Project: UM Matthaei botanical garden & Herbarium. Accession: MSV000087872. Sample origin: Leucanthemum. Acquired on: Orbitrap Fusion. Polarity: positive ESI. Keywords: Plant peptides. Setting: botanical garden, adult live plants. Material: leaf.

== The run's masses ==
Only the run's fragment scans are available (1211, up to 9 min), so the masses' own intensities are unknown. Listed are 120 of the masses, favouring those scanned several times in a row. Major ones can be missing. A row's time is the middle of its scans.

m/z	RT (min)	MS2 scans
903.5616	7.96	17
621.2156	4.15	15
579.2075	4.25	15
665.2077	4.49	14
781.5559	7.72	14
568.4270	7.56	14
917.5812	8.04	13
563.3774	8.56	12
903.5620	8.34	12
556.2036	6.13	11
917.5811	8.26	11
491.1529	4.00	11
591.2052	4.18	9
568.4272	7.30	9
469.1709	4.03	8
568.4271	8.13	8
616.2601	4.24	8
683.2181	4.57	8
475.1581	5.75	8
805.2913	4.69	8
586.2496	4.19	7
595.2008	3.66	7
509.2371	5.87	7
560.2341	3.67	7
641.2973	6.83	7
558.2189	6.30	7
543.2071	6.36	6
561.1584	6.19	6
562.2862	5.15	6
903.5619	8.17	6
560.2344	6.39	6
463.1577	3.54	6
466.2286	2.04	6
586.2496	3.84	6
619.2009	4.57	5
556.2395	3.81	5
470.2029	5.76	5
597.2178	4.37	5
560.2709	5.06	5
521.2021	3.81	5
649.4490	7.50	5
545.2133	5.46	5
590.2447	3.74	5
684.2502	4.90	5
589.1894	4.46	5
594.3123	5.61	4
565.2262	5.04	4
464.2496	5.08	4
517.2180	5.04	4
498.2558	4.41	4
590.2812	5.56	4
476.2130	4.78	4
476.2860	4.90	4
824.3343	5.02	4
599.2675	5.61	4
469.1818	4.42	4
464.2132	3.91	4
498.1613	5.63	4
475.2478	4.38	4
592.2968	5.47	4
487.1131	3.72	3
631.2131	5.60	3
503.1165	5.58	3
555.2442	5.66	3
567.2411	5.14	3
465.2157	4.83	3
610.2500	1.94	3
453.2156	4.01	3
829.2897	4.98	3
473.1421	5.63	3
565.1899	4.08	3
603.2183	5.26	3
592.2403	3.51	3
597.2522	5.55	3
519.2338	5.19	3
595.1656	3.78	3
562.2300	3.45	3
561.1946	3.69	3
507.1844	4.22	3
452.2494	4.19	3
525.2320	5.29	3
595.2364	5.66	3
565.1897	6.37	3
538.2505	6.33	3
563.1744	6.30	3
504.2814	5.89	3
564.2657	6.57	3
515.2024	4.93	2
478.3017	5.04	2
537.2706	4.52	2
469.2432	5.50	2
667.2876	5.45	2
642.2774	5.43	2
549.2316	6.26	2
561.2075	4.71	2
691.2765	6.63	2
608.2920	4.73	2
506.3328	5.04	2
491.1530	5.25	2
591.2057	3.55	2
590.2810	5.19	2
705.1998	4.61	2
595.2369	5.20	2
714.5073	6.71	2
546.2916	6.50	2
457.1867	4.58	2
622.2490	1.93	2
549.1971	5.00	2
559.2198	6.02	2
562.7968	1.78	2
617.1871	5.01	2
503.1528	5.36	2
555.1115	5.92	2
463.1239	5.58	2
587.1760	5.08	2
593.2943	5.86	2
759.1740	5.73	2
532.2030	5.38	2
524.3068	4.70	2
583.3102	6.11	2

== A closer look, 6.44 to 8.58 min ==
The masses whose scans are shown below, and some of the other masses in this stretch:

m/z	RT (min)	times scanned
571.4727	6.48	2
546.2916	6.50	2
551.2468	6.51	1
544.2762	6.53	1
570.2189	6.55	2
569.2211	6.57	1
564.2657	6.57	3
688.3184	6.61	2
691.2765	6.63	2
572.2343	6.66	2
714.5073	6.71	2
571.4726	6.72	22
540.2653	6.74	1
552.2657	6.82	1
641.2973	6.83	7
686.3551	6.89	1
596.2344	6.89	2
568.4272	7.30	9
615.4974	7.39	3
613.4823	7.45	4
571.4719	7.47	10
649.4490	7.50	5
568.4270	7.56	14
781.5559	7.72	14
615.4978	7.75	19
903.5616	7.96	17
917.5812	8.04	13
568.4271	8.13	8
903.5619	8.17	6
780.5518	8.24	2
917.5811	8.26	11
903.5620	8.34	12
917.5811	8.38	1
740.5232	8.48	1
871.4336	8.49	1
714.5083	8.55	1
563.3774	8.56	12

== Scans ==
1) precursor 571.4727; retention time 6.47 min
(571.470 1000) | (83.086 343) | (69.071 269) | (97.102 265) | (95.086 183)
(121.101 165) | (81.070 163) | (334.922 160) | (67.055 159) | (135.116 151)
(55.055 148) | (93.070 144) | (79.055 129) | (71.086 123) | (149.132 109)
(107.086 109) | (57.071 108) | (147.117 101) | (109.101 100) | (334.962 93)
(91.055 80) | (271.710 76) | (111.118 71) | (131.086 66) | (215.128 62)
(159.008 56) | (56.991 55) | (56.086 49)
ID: Tentative composition C37H63O4+.
Peak formulas, by exact mass: 571.470 C37H63O4+ (precursor) | 215.128 C11H19O4+ | 149.132 C11H17+ | 147.117 C11H15+ | 135.116 C10H15+ | 131.086 C10H11+ | 121.101 C9H13+ | 111.118 C8H15+ | 109.101 C8H13+ | 107.086 C8H11+ | 97.102 C7H13+ | 95.086 C7H11+ | 93.070 C7H9+ | 91.055 C7H7+ | 83.086 C6H11+ | 81.070 C6H9+ | 79.055 C6H7+ | 71.086 C5H11+ | 69.071 C5H9+ | 67.055 C5H7+ | 57.071 C4H9+ | 55.055 C4H7+

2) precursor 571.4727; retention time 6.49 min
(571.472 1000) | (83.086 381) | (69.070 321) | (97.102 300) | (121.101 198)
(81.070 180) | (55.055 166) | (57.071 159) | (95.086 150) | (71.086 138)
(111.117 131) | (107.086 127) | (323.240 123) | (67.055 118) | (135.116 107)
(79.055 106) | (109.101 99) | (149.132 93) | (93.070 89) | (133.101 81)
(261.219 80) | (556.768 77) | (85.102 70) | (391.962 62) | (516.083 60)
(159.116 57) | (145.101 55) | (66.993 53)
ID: Tentative composition C37H63O4+.
Peak formulas, by exact mass: 571.472 C37H63O4+ (precursor) | 159.116 C12H15+ | 149.132 C11H17+ | 145.101 C11H13+ | 135.116 C10H15+ | 133.101 C10H13+ | 121.101 C9H13+ | 111.117 C8H15+ | 109.101 C8H13+ | 107.086 C8H11+ | 97.102 C7H13+ | 95.086 C7H11+ | 93.070 C7H9+ | 85.102 C6H13+ | 83.086 C6H11+ | 81.070 C6H9+ | 79.055 C6H7+ | 71.086 C5H11+ | 69.070 C5H9+ | 67.055 C5H7+ | 57.071 C4H9+ | 55.055 C4H7+

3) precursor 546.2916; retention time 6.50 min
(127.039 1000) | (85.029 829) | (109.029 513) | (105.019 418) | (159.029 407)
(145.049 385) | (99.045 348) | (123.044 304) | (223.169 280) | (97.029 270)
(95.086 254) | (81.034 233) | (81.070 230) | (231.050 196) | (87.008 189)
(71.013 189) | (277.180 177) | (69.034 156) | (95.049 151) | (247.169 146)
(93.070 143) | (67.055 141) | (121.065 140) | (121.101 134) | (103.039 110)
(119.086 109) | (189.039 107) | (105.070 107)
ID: Likely formula C26H40O11 ([M+NH4]+, ion C26H44NO11+). (p = 0.81).
Peak formulas, by exact mass: 277.180 C17H25O3+ | 247.169 C16H23O2+ | 231.050 C9H11O7+ | 223.169 C14H23O2+ | 189.039 C7H9O6+ | 159.029 C6H7O5+ | 145.049 C6H9O4+ | 127.039 C6H7O3+ | 123.044 C7H7O2+ | 121.101 C9H13+ | 121.065 C8H9O+ | 119.086 C9H11+ | 109.029 C6H5O2+ | 105.070 C8H9+ | 105.019 C3H5O4+ | 103.039 C4H7O3+ | 99.045 C5H7O2+ | 97.029 C5H5O2+ | 95.086 C7H11+ | 95.049 C6H7O+ | 93.070 C7H9+ | 87.008 C3H3O3+ | 85.029 C4H5O2+ | 81.070 C6H9+ | 81.034 C5H5O+ | 71.013 C3H3O2+ | 69.034 C4H5O+ | 67.055 C5H7+

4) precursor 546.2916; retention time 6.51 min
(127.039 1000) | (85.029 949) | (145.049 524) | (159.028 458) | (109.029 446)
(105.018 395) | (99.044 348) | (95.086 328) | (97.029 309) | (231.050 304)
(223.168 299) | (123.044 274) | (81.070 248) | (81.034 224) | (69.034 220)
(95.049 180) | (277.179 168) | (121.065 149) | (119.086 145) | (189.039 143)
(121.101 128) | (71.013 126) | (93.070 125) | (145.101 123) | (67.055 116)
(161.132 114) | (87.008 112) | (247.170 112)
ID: Likely formula C26H40O11 ([M+NH4]+, ion C26H44NO11+). (p = 0.81).
Peak formulas, by exact mass: 277.179 C17H25O3+ | 247.170 C16H23O2+ | 231.050 C9H11O7+ | 223.168 C14H23O2+ | 189.039 C7H9O6+ | 161.132 C12H17+ | 159.028 C6H7O5+ | 145.101 C11H13+ | 145.049 C6H9O4+ | 127.039 C6H7O3+ | 123.044 C7H7O2+ | 121.101 C9H13+ | 121.065 C8H9O+ | 119.086 C9H11+ | 109.029 C6H5O2+ | 105.018 C3H5O4+ | 99.044 C5H7O2+ | 97.029 C5H5O2+ | 95.086 C7H11+ | 95.049 C6H7O+ | 93.070 C7H9+ | 87.008 C3H3O3+ | 85.029 C4H5O2+ | 81.070 C6H9+ | 81.034 C5H5O+ | 71.013 C3H3O2+ | 69.034 C4H5O+ | 67.055 C5H7+

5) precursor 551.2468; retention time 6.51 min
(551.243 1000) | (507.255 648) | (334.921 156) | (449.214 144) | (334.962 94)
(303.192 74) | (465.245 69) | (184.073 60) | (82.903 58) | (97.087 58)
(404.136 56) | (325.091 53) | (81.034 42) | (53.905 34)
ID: Appears at about the same time as scan 3, and the two masses fit one molecule, C26H40O11, as [M+NH4]+ there and [M+Na]+ here. Without that clue: Ranked ion formulas (unconfirmed): C26H40NaO11+ 0.21. Low-mass fragments fit 81.034 C5H5O+.

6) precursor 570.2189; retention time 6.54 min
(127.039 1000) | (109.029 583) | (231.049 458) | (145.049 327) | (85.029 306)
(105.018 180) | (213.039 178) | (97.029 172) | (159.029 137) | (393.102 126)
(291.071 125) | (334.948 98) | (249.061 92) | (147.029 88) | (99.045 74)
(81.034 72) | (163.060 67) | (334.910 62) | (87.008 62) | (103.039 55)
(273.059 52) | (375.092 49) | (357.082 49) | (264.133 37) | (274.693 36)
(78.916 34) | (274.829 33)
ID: Tentative composition C26H36NO13+. (p = 0.64).
Peak formulas, by exact mass: 393.102 C15H21O12+ (loss of C11H15NO) | 375.092 C15H19O11+ (loss of C11H17NO2) | 357.082 C15H17O10+ | 291.071 C11H15O9+ | 249.061 C9H13O8+ | 231.049 C9H11O7+ | 213.039 C9H9O6+ | 163.060 C6H11O5+ | 159.029 C6H7O5+ | 147.029 C5H7O5+ | 145.049 C6H9O4+ | 127.039 C6H7O3+ | 109.029 C6H5O2+ | 105.018 C3H5O4+ | 103.039 C4H7O3+ | 99.045 C5H7O2+ | 97.029 C5H5O2+ | 87.008 C3H3O3+ | 85.029 C4H5O2+ | 81.034 C5H5O+

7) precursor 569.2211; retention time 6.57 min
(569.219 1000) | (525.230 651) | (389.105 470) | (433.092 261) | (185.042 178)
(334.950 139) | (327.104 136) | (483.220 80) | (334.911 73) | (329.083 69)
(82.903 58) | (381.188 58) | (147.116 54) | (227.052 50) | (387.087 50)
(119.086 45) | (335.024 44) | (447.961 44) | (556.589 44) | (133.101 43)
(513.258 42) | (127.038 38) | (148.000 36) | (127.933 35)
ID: Likely formula C25H38O13 ([M+Na]+, ion C25H38NaO13+). This ion alone may not settle the call. (p = 0.92).
Peak formulas, by exact mass: 569.219 C25H38NaO13+ (precursor) | 525.230 C24H38NaO11+ (loss of CO2) | 483.220 C22H36NaO10+ (loss of C3H2O3) | 389.105 C14H22NaO11+ (loss of C11H16O2) | 381.188 C18H30NaO7+ (loss of C7H8O6) | 335.024 C11H11O12+ | 329.083 C12H18NaO9+ | 327.104 C13H20NaO8+ | 227.052 C8H12NaO6+ | 185.042 C6H10NaO5+ | 133.101 C10H13+ | 127.038 C6H7O3+ | 119.086 C9H11+

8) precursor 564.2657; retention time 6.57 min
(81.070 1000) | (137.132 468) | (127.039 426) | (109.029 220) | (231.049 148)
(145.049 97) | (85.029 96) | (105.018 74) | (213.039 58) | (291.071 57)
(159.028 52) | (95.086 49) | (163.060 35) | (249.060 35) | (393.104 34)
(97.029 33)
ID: Appears at about the same time as scan 7, and the two masses fit one molecule, C25H38O13, as [M+Na]+ there and [M+NH4]+ here. So this ion is probably C25H42NO13+.
Peak formulas, by exact mass: 291.071 C11H15O9+ | 231.049 C9H11O7+ | 213.039 C9H9O6+ | 159.028 C6H7O5+ | 145.049 C6H9O4+ | 137.132 C10H17+ | 127.039 C6H7O3+ | 109.029 C6H5O2+ | 105.018 C3H5O4+ | 95.086 C7H11+ | 85.029 C4H5O2+ | 81.070 C6H9+

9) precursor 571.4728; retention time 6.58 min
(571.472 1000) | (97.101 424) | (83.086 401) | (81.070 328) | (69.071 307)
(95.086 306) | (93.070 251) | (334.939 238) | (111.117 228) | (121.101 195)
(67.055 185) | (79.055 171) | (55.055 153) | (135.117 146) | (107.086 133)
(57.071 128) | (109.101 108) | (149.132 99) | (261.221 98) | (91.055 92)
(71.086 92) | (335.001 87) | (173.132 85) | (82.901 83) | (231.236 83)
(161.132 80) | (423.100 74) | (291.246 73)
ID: Tentative composition C37H63O4+.
Peak formulas, by exact mass: 571.472 C37H63O4+ (precursor) | 261.221 C18H29O+ | 173.132 C13H17+ | 161.132 C12H17+ | 149.132 C11H17+ | 135.117 C10H15+ | 121.101 C9H13+ | 111.117 C8H15+ | 109.101 C8H13+ | 107.086 C8H11+ | 97.101 C7H13+ | 95.086 C7H11+ | 93.070 C7H9+ | 91.055 C7H7+ | 83.086 C6H11+ | 81.070 C6H9+ | 79.055 C6H7+ | 71.086 C5H11+ | 69.071 C5H9+ | 67.055 C5H7+ | 57.071 C4H9+ | 55.055 C4H7+

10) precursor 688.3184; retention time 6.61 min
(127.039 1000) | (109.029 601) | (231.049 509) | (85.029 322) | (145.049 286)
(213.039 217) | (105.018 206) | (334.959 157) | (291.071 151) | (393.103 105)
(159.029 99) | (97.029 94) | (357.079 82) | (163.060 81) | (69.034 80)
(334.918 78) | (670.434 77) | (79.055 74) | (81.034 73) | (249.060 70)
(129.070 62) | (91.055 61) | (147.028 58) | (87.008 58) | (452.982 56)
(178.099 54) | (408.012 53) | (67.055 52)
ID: Likely formula C32H46O15 ([M+NH4]+, ion C32H50NO15+). (p = 0.85).
Peak formulas, by exact mass: 393.103 C15H21O12+ | 291.071 C11H15O9+ | 249.060 C9H13O8+ | 231.049 C9H11O7+ | 213.039 C9H9O6+ | 163.060 C6H11O5+ | 159.029 C6H7O5+ | 147.028 C5H7O5+ | 145.049 C6H9O4+ | 129.070 C10H9+ | 127.039 C6H7O3+ | 109.029 C6H5O2+ | 105.018 C3H5O4+ | 97.029 C5H5O2+ | 91.055 C7H7+ | 87.008 C3H3O3+ | 85.029 C4H5O2+ | 81.034 C5H5O+ | 79.055 C6H7+ | 69.034 C4H5O+ | 67.055 C5H7+

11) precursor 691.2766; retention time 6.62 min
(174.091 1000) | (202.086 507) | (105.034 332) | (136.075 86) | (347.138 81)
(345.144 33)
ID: Tentative composition C33H46NaO14+. The selected precursor is its M+2 isotope peak.

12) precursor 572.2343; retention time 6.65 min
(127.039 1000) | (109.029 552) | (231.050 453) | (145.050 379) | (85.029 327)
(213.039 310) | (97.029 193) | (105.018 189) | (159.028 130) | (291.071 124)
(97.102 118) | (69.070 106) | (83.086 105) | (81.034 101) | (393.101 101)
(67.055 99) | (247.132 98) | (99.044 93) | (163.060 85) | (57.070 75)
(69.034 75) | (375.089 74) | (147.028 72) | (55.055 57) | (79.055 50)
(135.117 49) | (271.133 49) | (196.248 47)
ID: Likely formula C26H34O13 ([M+NH4]+, ion C26H38NO13+). (p = 0.74).
Peak formulas, by exact mass: 393.101 C15H21O12+ (loss of C11H17NO) | 291.071 C11H15O9+ | 271.133 C17H19O3+ | 247.132 C15H19O3+ | 231.050 C9H11O7+ | 213.039 C9H9O6+ | 163.060 C6H11O5+ | 159.028 C6H7O5+ | 147.028 C5H7O5+ | 145.050 C6H9O4+ | 135.117 C10H15+ | 127.039 C6H7O3+ | 109.029 C6H5O2+ | 105.018 C3H5O4+ | 99.044 C5H7O2+ | 97.102 C7H13+ | 97.029 C5H5O2+ | 85.029 C4H5O2+ | 83.086 C6H11+ | 81.034 C5H5O+ | 79.055 C6H7+ | 69.070 C5H9+ | 69.034 C4H5O+ | 67.055 C5H7+ | 57.070 C4H9+ | 55.055 C4H7+

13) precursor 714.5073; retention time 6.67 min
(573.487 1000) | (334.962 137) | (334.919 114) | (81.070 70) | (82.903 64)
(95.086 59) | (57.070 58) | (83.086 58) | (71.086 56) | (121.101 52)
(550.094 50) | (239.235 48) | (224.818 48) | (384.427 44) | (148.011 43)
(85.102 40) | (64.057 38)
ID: Level 3: PE 34:3 | C39H72NO8P | [M+H]+.
Peak formulas, by exact mass: 573.487 C37H65O4+ (loss of C2H8NO4P) | 121.101 C9H13+ | 95.086 C7H11+ | 83.086 C6H11+ | 81.070 C6H9+ | 71.086 C5H11+ | 57.070 C4H9+

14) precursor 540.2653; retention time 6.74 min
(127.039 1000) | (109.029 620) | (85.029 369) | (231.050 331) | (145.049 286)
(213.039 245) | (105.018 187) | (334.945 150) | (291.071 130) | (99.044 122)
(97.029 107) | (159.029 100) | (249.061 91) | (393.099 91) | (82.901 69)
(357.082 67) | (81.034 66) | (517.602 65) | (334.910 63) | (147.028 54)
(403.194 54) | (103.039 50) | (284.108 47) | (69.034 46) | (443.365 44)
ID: Likely formula C23H38O13 ([M+NH4]+, ion C23H42NO13+). (p = 0.98).
Peak formulas, by exact mass: 291.071 C11H15O9+ | 284.108 C20H14NO+ | 249.061 C9H13O8+ | 231.050 C9H11O7+ | 213.039 C9H9O6+ | 159.029 C6H7O5+ | 147.028 C5H7O5+ | 145.049 C6H9O4+ | 127.039 C6H7O3+ | 109.029 C6H5O2+ | 105.018 C3H5O4+ | 103.039 C4H7O3+ | 99.044 C5H7O2+ | 97.029 C5H5O2+ | 85.029 C4H5O2+ | 81.034 C5H5O+ | 69.034 C4H5O+

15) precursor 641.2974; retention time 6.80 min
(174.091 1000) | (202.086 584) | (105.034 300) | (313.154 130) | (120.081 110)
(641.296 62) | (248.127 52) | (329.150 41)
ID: Tentative composition C36H41N4O7+. (p = 0.83).
Peak formulas, by exact mass: 641.296 C36H41N4O7+ (precursor) | 329.150 C18H21N2O4+ | 313.154 C18H21N2O3+ | 248.127 C14H18NO3+ | 202.086 C12H12NO2+ | 174.091 C11H12NO+ | 120.081 C8H10N+ | 105.034 C7H5O+

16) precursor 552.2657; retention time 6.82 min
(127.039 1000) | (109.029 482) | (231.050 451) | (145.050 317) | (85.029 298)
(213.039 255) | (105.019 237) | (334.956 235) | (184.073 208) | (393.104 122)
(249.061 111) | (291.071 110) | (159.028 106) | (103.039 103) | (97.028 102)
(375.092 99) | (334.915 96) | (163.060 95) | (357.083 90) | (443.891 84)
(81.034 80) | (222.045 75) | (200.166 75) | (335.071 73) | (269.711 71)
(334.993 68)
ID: Likely formula C24H38O13 ([M+NH4]+, ion C24H42NO13+). (p = 0.91).
Peak formulas, by exact mass: 393.104 C15H21O12+ (loss of C9H21NO) | 291.071 C11H15O9+ | 249.061 C9H13O8+ | 231.050 C9H11O7+ | 213.039 C9H9O6+ | 163.060 C6H11O5+ | 145.050 C6H9O4+ | 127.039 C6H7O3+ | 109.029 C6H5O2+ | 105.019 C3H5O4+ | 103.039 C4H7O3+ | 97.028 C5H5O2+ | 85.029 C4H5O2+ | 81.034 C5H5O+

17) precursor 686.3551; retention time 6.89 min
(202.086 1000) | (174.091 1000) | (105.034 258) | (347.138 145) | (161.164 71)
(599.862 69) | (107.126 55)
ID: Ranked ion formulas (unconfirmed): C37H52NO11+ 0.24.

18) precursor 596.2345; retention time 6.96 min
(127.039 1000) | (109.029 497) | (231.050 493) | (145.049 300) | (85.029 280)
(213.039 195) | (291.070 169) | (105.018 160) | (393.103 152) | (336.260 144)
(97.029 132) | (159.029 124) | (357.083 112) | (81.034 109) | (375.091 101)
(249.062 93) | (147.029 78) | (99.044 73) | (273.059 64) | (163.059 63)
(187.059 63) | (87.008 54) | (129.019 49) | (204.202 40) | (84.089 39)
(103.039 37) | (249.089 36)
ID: Likely formula C28H34O13 ([M+NH4]+, ion C28H38NO13+). (p = 0.82).
Peak formulas, by exact mass: 393.103 C15H21O12+ | 375.091 C15H19O11+ | 357.083 C15H17O10+ | 291.070 C11H15O9+ | 249.062 C9H13O8+ | 231.050 C9H11O7+ | 213.039 C9H9O6+ | 187.059 C8H11O5+ | 163.059 C6H11O5+ | 159.029 C6H7O5+ | 147.029 C5H7O5+ | 145.049 C6H9O4+ | 129.019 C5H5O4+ | 127.039 C6H7O3+ | 109.029 C6H5O2+ | 105.018 C3H5O4+ | 99.044 C5H7O2+ | 97.029 C5H5O2+ | 87.008 C3H3O3+ | 85.029 C4H5O2+ | 81.034 C5H5O+

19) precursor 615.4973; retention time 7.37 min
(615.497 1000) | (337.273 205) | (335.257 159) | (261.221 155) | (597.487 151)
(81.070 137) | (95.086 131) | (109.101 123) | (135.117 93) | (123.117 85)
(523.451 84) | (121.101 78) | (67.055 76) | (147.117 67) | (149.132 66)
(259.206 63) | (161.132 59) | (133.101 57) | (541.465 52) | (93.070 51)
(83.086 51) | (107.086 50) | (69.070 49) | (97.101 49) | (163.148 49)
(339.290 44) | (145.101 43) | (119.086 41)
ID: The ion is C39H67O5+. (p = 1.00). Class: Glycerolipids.
Peak formulas, by exact mass: 615.497 C39H67O5+ (precursor) | 597.487 C39H65O4+ (loss of H2O) | 541.465 C36H61O3+ (loss of C3H6O2) | 523.451 C36H59O2+ (loss of C3H8O3) | 339.290 C21H39O3+ | 337.273 C21H37O3+ | 335.257 C21H35O3+ | 261.221 C18H29O+ | 259.206 C18H27O+ | 163.148 C12H19+ | 161.132 C12H17+ | 149.132 C11H17+ | 147.117 C11H15+ | 145.101 C11H13+ | 135.117 C10H15+ | 133.101 C10H13+ | 123.117 C9H15+ | 121.101 C9H13+ | 119.086 C9H11+ | 109.101 C8H13+ | 107.086 C8H11+ | 97.101 C7H13+ | 95.086 C7H11+ | 93.070 C7H9+ | 83.086 C6H11+ | 81.070 C6H9+ | 69.070 C5H9+ | 67.055 C5H7+

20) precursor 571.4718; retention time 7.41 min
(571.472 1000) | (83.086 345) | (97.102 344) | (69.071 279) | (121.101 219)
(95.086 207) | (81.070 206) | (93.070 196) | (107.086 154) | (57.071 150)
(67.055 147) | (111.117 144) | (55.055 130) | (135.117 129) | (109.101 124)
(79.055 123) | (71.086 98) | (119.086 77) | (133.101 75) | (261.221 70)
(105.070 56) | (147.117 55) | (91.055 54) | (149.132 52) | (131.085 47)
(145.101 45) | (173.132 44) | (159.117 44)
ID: Tentative composition C37H63O4+.
Peak formulas, by exact mass: 571.472 C37H63O4+ (precursor) | 261.221 C18H29O+ | 173.132 C13H17+ | 159.117 C12H15+ | 149.132 C11H17+ | 147.117 C11H15+ | 145.101 C11H13+ | 135.117 C10H15+ | 133.101 C10H13+ | 131.085 C10H11+ | 121.101 C9H13+ | 119.086 C9H11+ | 111.117 C8H15+ | 109.101 C8H13+ | 107.086 C8H11+ | 105.070 C8H9+ | 97.102 C7H13+ | 95.086 C7H11+ | 93.070 C7H9+ | 91.055 C7H7+ | 83.086 C6H11+ | 81.070 C6H9+ | 79.055 C6H7+ | 71.086 C5H11+ | 69.071 C5H9+ | 67.055 C5H7+ | 57.071 C4H9+ | 55.055 C4H7+

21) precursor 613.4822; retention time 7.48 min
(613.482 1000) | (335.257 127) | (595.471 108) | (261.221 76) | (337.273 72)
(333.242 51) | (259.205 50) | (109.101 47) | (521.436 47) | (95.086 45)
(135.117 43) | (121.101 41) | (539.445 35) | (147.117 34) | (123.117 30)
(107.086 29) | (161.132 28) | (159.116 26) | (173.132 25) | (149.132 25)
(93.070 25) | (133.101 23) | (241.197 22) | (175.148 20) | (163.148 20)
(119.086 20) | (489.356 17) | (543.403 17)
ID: Likely formula C39H64O5 ([M+H]+, ion C39H65O5+). (p = 0.96). Class: Glycerolipids.
Peak formulas, by exact mass: 613.482 C39H65O5+ (precursor) | 595.471 C39H63O4+ (loss of H2O) | 543.403 C34H55O5+ (loss of C5H10) | 539.445 C36H59O3+ (loss of C3H6O2) | 521.436 C36H57O2+ (loss of C3H8O3) | 489.356 C30H49O5+ (loss of C9H16) | 337.273 C21H37O3+ | 335.257 C21H35O3+ | 333.242 C21H33O3+ | 261.221 C18H29O+ | 259.205 C18H27O+ | 175.148 C13H19+ | 173.132 C13H17+ | 163.148 C12H19+ | 161.132 C12H17+ | 159.116 C12H15+ | 149.132 C11H17+ | 147.117 C11H15+ | 135.117 C10H15+ | 133.101 C10H13+ | 123.117 C9H15+ | 121.101 C9H13+ | 119.086 C9H11+ | 109.101 C8H13+ | 107.086 C8H11+ | 95.086 C7H11+ | 93.070 C7H9+

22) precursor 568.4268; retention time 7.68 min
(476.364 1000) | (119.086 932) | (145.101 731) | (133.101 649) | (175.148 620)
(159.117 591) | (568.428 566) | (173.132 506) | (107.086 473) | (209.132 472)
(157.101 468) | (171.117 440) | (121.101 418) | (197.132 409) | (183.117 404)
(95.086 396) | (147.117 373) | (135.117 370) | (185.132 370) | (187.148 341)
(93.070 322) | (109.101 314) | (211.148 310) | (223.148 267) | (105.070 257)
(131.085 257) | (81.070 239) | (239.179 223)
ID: Ranked ion formulas (unconfirmed): C38H54N3O+ 0.16. Low-mass fragments fit 173.132 C13H17+, 171.117 C13H15+, 159.117 C12H15+, 157.101 C12H13+, 147.117 C11H15+, 145.101 C11H13+, 135.117 C10H15+, 133.101 C10H13+, 131.085 C10H11+, 121.101 C9H13+, 119.086 C9H11+, 109.101 C8H13+, 107.086 C8H11+, 105.070 C8H9+, 95.086 C7H11+, 93.070 C7H9+, 81.070 C6H9+.

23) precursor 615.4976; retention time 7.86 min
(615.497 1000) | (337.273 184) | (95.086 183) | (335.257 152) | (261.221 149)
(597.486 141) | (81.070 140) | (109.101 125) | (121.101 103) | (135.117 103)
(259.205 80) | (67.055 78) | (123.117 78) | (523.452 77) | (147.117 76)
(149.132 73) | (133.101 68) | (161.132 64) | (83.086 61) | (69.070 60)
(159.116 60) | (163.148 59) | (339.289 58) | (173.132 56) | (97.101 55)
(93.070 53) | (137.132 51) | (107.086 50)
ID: The ion is C39H67O5+. (p = 0.99). Class: Glycerolipids.
Peak formulas, by exact mass: 615.497 C39H67O5+ (precursor) | 597.486 C39H65O4+ (loss of H2O) | 523.452 C36H59O2+ (loss of C3H8O3) | 339.289 C21H39O3+ | 337.273 C21H37O3+ | 335.257 C21H35O3+ | 261.221 C18H29O+ | 259.205 C18H27O+ | 173.132 C13H17+ | 163.148 C12H19+ | 161.132 C12H17+ | 159.116 C12H15+ | 149.132 C11H17+ | 147.117 C11H15+ | 137.132 C10H17+ | 135.117 C10H15+ | 133.101 C10H13+ | 123.117 C9H15+ | 121.101 C9H13+ | 109.101 C8H13+ | 107.086 C8H11+ | 97.101 C7H13+ | 95.086 C7H11+ | 93.070 C7H9+ | 83.086 C6H11+ | 81.070 C6H9+ | 69.070 C5H9+ | 67.055 C5H7+

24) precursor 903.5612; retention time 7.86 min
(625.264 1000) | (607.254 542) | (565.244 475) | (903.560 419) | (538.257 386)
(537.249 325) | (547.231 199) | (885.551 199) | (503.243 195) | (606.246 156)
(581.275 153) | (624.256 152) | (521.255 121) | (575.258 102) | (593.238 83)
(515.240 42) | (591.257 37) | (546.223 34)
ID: Tentatively C=Cc1c(C)c2cc3nc(c4c5nc(cc6[nH]c(cc1[nH]2)c(C)c6CC)C(C)=C5C(=O)OC4(O)C(=O)OC)C(CCC(=O)OCC=C(C)CCCC(C)CCCC(C)CCCC(C)C)C3C or a related isomer (C55H74N4O7, [M+H]+). (p = 0.62). Class: Tetrapyrroles and derivatives.
Peak formulas, by exact mass: 903.560 C55H75N4O7+ (precursor) | 885.551 C55H73N4O6+ (loss of H2O) | 625.264 C35H37N4O7+ | 624.256 C35H36N4O7+• | 607.254 C35H35N4O6+ | 606.246 C35H34N4O6+• | 593.238 C34H33N4O6+ | 581.275 C34H37N4O5+ | 565.244 C33H33N4O5+ | 547.231 C30H33N3O7+• | 537.249 C32H33N4O4+

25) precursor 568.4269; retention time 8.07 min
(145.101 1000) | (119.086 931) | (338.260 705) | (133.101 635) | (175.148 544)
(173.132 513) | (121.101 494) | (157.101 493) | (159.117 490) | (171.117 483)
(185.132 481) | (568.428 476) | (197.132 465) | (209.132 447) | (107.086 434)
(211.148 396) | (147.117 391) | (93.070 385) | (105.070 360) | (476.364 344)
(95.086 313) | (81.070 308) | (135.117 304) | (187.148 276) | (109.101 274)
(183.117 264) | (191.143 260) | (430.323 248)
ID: Ranked ion formulas (unconfirmed): C36H59NO2P+ 0.10. Low-mass fragments fit 173.132 C13H17+, 171.117 C13H15+, 159.117 C12H15+, 157.101 C12H13+, 147.117 C11H15+, 145.101 C11H13+, 135.117 C10H15+, 133.101 C10H13+, 121.101 C9H13+, 119.086 C9H11+, 109.101 C8H13+, 107.086 C8H11+, 105.070 C8H9+, 95.086 C7H11+, 93.070 C7H9+, 81.070 C6H9+.

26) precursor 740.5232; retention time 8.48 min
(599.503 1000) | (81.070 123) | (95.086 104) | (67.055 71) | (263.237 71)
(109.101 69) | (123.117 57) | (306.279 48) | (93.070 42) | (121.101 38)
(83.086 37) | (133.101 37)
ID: Lipid: PE 36:4 (C41H74NO8P, [M+H]+). Only the total of carbons and double bonds is known.
Peak formulas, by exact mass: 599.503 C39H67O4+ (loss of C2H8NO4P) | 306.279 C20H36NO+ | 263.237 C18H31O+ | 123.117 C9H15+ | 109.101 C8H13+ | 95.086 C7H11+ | 93.070 C7H9+ | 81.070 C6H9+ | 67.055 C5H7+

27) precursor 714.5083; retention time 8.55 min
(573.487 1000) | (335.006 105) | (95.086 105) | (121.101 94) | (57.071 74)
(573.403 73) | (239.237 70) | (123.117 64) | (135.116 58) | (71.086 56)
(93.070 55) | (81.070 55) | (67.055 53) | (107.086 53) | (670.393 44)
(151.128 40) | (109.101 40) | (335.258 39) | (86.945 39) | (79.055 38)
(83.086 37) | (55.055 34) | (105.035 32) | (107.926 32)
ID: [M+H]+ of PE 34:3, C39H72NO8P (rule-based lipid annotation).
Peak formulas, by exact mass: 573.487 C37H65O4+ (loss of C2H8NO4P) | 239.237 C16H31O+ | 135.116 C10H15+ | 123.117 C9H15+ | 121.101 C9H13+ | 107.086 C8H11+ | 95.086 C7H11+ | 93.070 C7H9+ | 81.070 C6H9+ | 71.086 C5H11+ | 67.055 C5H7+ | 57.071 C4H9+

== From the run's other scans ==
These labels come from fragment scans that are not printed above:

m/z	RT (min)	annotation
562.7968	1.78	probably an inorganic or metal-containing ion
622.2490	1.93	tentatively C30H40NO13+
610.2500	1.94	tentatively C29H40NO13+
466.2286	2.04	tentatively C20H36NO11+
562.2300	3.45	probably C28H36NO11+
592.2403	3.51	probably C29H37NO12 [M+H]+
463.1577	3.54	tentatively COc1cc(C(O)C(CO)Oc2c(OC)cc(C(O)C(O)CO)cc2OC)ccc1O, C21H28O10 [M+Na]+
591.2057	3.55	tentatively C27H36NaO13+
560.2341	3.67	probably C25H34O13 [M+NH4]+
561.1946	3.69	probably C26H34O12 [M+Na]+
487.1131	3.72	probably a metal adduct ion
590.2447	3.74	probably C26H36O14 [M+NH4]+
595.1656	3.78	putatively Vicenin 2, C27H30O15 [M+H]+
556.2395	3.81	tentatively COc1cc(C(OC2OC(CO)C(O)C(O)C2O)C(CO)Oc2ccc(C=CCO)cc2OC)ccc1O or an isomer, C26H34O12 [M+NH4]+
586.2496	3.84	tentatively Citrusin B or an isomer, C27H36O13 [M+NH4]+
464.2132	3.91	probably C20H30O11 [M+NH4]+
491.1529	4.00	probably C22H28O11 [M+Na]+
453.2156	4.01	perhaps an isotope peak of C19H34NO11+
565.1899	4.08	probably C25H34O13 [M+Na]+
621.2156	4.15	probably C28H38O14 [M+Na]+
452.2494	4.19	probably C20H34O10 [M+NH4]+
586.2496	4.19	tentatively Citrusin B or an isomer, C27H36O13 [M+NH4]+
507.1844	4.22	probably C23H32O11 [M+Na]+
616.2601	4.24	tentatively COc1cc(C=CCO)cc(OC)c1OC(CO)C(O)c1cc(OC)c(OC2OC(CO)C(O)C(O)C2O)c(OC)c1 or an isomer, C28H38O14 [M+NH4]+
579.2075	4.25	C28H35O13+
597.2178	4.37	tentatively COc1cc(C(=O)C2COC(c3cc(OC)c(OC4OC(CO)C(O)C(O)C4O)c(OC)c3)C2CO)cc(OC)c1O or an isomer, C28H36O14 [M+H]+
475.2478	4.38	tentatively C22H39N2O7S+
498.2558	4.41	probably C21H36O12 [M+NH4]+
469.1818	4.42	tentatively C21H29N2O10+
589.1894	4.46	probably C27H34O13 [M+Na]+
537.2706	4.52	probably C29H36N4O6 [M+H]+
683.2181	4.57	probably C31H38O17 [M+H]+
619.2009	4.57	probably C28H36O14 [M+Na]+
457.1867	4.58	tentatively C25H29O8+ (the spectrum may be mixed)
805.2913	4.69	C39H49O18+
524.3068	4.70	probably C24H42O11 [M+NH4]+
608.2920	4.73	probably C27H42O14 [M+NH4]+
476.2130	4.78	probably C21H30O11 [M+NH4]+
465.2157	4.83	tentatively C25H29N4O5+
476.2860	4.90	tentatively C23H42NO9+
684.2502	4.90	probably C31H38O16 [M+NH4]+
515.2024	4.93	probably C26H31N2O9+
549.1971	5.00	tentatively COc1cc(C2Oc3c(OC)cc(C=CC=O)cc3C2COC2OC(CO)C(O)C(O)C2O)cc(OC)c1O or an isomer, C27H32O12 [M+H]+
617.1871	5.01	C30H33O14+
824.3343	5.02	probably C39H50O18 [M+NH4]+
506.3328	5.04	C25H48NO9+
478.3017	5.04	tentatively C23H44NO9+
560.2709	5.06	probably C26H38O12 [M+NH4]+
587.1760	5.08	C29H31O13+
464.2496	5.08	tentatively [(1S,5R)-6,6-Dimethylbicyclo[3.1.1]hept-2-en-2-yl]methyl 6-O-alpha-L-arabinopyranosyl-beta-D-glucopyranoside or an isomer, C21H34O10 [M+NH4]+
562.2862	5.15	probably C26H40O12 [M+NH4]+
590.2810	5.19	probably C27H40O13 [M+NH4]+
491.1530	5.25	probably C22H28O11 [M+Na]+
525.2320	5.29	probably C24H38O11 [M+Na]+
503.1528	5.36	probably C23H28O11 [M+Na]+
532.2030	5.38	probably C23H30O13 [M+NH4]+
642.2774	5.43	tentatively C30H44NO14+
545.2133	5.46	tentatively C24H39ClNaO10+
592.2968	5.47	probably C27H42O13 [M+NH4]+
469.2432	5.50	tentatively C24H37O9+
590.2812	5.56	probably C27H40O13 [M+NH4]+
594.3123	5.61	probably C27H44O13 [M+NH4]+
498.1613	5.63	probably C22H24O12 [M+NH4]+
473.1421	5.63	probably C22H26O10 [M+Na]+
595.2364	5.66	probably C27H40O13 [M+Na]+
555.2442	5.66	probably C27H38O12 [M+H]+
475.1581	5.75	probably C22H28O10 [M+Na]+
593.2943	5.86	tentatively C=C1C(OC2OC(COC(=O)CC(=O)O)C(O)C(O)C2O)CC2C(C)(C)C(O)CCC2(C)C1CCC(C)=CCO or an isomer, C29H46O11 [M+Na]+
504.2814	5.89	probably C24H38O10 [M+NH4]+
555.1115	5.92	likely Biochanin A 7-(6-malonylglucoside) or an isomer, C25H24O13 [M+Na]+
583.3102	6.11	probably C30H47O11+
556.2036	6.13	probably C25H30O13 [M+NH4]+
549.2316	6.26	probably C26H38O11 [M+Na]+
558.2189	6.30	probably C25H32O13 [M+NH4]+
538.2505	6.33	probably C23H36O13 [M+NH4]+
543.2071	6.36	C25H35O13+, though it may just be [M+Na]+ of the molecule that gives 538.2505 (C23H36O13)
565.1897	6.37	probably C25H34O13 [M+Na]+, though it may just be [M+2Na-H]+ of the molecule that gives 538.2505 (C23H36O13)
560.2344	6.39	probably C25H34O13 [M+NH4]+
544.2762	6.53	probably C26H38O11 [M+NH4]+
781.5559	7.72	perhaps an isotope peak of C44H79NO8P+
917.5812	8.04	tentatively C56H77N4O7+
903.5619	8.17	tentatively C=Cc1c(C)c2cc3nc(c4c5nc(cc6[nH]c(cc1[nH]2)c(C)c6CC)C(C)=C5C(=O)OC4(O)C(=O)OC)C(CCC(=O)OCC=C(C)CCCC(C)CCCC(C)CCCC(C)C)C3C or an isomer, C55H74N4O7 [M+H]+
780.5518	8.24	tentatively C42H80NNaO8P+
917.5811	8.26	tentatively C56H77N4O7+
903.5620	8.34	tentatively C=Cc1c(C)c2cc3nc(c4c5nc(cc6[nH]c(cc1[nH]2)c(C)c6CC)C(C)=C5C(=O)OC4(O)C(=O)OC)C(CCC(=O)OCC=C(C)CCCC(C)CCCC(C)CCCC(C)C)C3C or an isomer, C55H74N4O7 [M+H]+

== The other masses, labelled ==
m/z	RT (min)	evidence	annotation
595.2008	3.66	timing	probably [M+Na]+ of the molecule that gives 590.2447 (C26H36O14)
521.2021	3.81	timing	probably [M+H-H2O]+ of the molecule that gives 556.2395 (C26H34O12)
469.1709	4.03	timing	probably [M+H]+ of the molecule that gives 491.1529 (C22H28O11)
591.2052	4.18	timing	probably [M+Na]+ of the molecule that gives 586.2496 (tentatively Citrusin B or an isomer)
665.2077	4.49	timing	probably [M+H-H2O]+ of the molecule that gives 683.2181 (C31H38O17)
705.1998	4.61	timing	probably [M+Na]+ of the molecule that gives 683.2181 (C31H38O17)
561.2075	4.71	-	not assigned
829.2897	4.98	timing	probably [M+Na]+ of the molecule that gives 824.3343 (C39H50O18)
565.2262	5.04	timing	probably [M+Na]+ of the molecule that gives 560.2709 (C26H38O12)
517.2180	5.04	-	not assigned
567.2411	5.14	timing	probably [M+Na]+ of the molecule that gives 562.2862 (C26H40O12)
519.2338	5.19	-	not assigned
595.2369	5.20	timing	probably [M+Na]+ of the molecule that gives 590.2810 (C27H40O13)
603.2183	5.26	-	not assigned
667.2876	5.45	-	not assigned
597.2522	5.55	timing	probably [M+Na]+ of the molecule that gives 592.2968 (C27H42O13)
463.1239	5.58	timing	probably [M+H-H2O]+ of the molecule that gives 498.1613 (C22H24O12)
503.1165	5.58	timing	probably [M+Na]+ of the molecule that gives 498.1613 (C22H24O12)
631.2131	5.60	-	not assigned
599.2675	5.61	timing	probably [M+Na]+ of the molecule that gives 594.3123 (C27H44O13)
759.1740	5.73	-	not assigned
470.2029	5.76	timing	probably [M+NH4]+ of the molecule that gives 475.1581 (C22H28O10)
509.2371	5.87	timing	probably [M+Na]+ of the molecule that gives 504.2814 (C24H38O10)
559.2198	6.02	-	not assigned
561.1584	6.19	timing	probably [M+Na]+ of the molecule that gives 556.2036 (C25H30O13)
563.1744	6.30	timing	probably [M+Na]+ of the molecule that gives 558.2189 (C25H32O13)
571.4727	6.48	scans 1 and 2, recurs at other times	tentatively C37H63O4+ (perhaps background, or a peak's tail)
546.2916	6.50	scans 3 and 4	probably C26H40O11 [M+NH4]+
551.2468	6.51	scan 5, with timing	probably [M+Na]+ of the molecule that gives 546.2916 (C26H40O11)
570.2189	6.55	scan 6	tentatively C26H36NO13+
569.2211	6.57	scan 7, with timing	probably [M+Na]+ of the molecule that gives 564.2657 (C25H38O13)
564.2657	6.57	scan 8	probably C25H38O13 [M+NH4]+
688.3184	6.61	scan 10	probably C32H46O15 [M+NH4]+
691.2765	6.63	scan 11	perhaps an isotope peak of C33H46NaO14+
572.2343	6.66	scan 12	probably C26H34O13 [M+NH4]+
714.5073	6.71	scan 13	PE 34:3, C39H72NO8P [M+H]+
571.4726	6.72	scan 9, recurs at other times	tentatively C37H63O4+ (perhaps background, or a peak's tail)
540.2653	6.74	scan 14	probably C23H38O13 [M+NH4]+
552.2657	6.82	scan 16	probably C24H38O13 [M+NH4]+
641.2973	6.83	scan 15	tentatively C36H41N4O7+
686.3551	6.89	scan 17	not assigned
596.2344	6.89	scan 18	probably C28H34O13 [M+NH4]+
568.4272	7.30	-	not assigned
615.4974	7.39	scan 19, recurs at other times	C39H67O5+ (perhaps background, or a peak's tail)
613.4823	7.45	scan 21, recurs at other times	probably C39H64O5 [M+H]+ (perhaps background, or a peak's tail)
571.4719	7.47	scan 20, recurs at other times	tentatively C37H63O4+ (perhaps background, or a peak's tail)
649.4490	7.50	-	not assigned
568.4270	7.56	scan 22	not assigned
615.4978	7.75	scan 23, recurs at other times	C39H67O5+ (perhaps background, or a peak's tail)
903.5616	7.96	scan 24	tentatively C=Cc1c(C)c2cc3nc(c4c5nc(cc6[nH]c(cc1[nH]2)c(C)c6CC)C(C)=C5C(=O)OC4(O)C(=O)OC)C(CCC(=O)OCC=C(C)CCCC(C)CCCC(C)CCCC(C)C)C3C or an isomer, C55H74N4O7 [M+H]+
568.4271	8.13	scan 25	not assigned
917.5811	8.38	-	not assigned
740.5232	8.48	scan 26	PE 36:4, C41H74NO8P [M+H]+
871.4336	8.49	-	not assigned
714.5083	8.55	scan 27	PE 34:3, C39H72NO8P [M+H]+
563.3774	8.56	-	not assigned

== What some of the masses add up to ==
- At 3.74 min, 2 masses probably come from one molecule, C26H36O14: 590.2447 [M+NH4]+ and 595.2008 [M+Na]+.
- At 3.81 min, 2 masses probably come from one molecule, tentatively COc1cc(C(OC2OC(CO)C(O)C(O)C2O)C(CO)Oc2ccc(C=CCO)cc2OC)ccc1O or an isomer (C26H34O12): 556.2395 [M+NH4]+ and 521.2021 [M+H-H2O]+.
- At 4.00 min, 2 masses probably come from one molecule, C22H28O11: 491.1529 [M+Na]+ and 469.1709 [M+H]+.
- At 4.19 min, 2 masses probably come from one molecule, tentatively Citrusin B or an isomer (C27H36O13): 586.2496 [M+NH4]+ and 591.2052 [M+Na]+.
- At 4.57 min, 3 masses probably come from one molecule, C31H38O17: 683.2181 [M+H]+, 705.1998 [M+Na]+ and 665.2077 [M+H-H2O]+.
- At 5.02 min, 2 masses probably come from one molecule, C39H50O18: 824.3343 [M+NH4]+ and 829.2897 [M+Na]+.
- At 5.06 min, 2 masses probably come from one molecule, C26H38O12: 560.2709 [M+NH4]+ and 565.2262 [M+Na]+.
- At 5.15 min, 2 masses probably come from one molecule, C26H40O12: 562.2862 [M+NH4]+ and 567.2411 [M+Na]+.
- At 5.19 min, 2 masses probably come from one molecule, C27H40O13: 590.2810 [M+NH4]+ and 595.2369 [M+Na]+.
- At 5.47 min, 2 masses probably come from one molecule, C27H42O13: 592.2968 [M+NH4]+ and 597.2522 [M+Na]+.
- At 5.61 min, 2 masses probably come from one molecule, C27H44O13: 594.3123 [M+NH4]+ and 599.2675 [M+Na]+.
- At 5.63 min, 3 masses probably come from one molecule, C22H24O12: 498.1613 [M+NH4]+, 503.1165 [M+Na]+ and 463.1239 [M+H-H2O]+.
- At 5.75 min, 2 masses probably come from one molecule, C22H28O10: 475.1581 [M+Na]+ and 470.2029 [M+NH4]+.
- At 5.89 min, 2 masses probably come from one molecule, C24H38O10: 504.2814 [M+NH4]+ and 509.2371 [M+Na]+.
- At 6.13 min, 2 masses probably come from one molecule, C25H30O13: 556.2036 [M+NH4]+ and 561.1584 [M+Na]+.
- At 6.30 min, 2 masses probably come from one molecule, C25H32O13: 558.2189 [M+NH4]+ and 563.1744 [M+Na]+.
- At 6.50 min, 2 masses probably come from one molecule, C26H40O11: 546.2916 [M+NH4]+ and 551.2468 [M+Na]+.
- At 6.57 min, 2 masses probably come from one molecule, C25H38O13: 564.2657 [M+NH4]+ and 569.2211 [M+Na]+.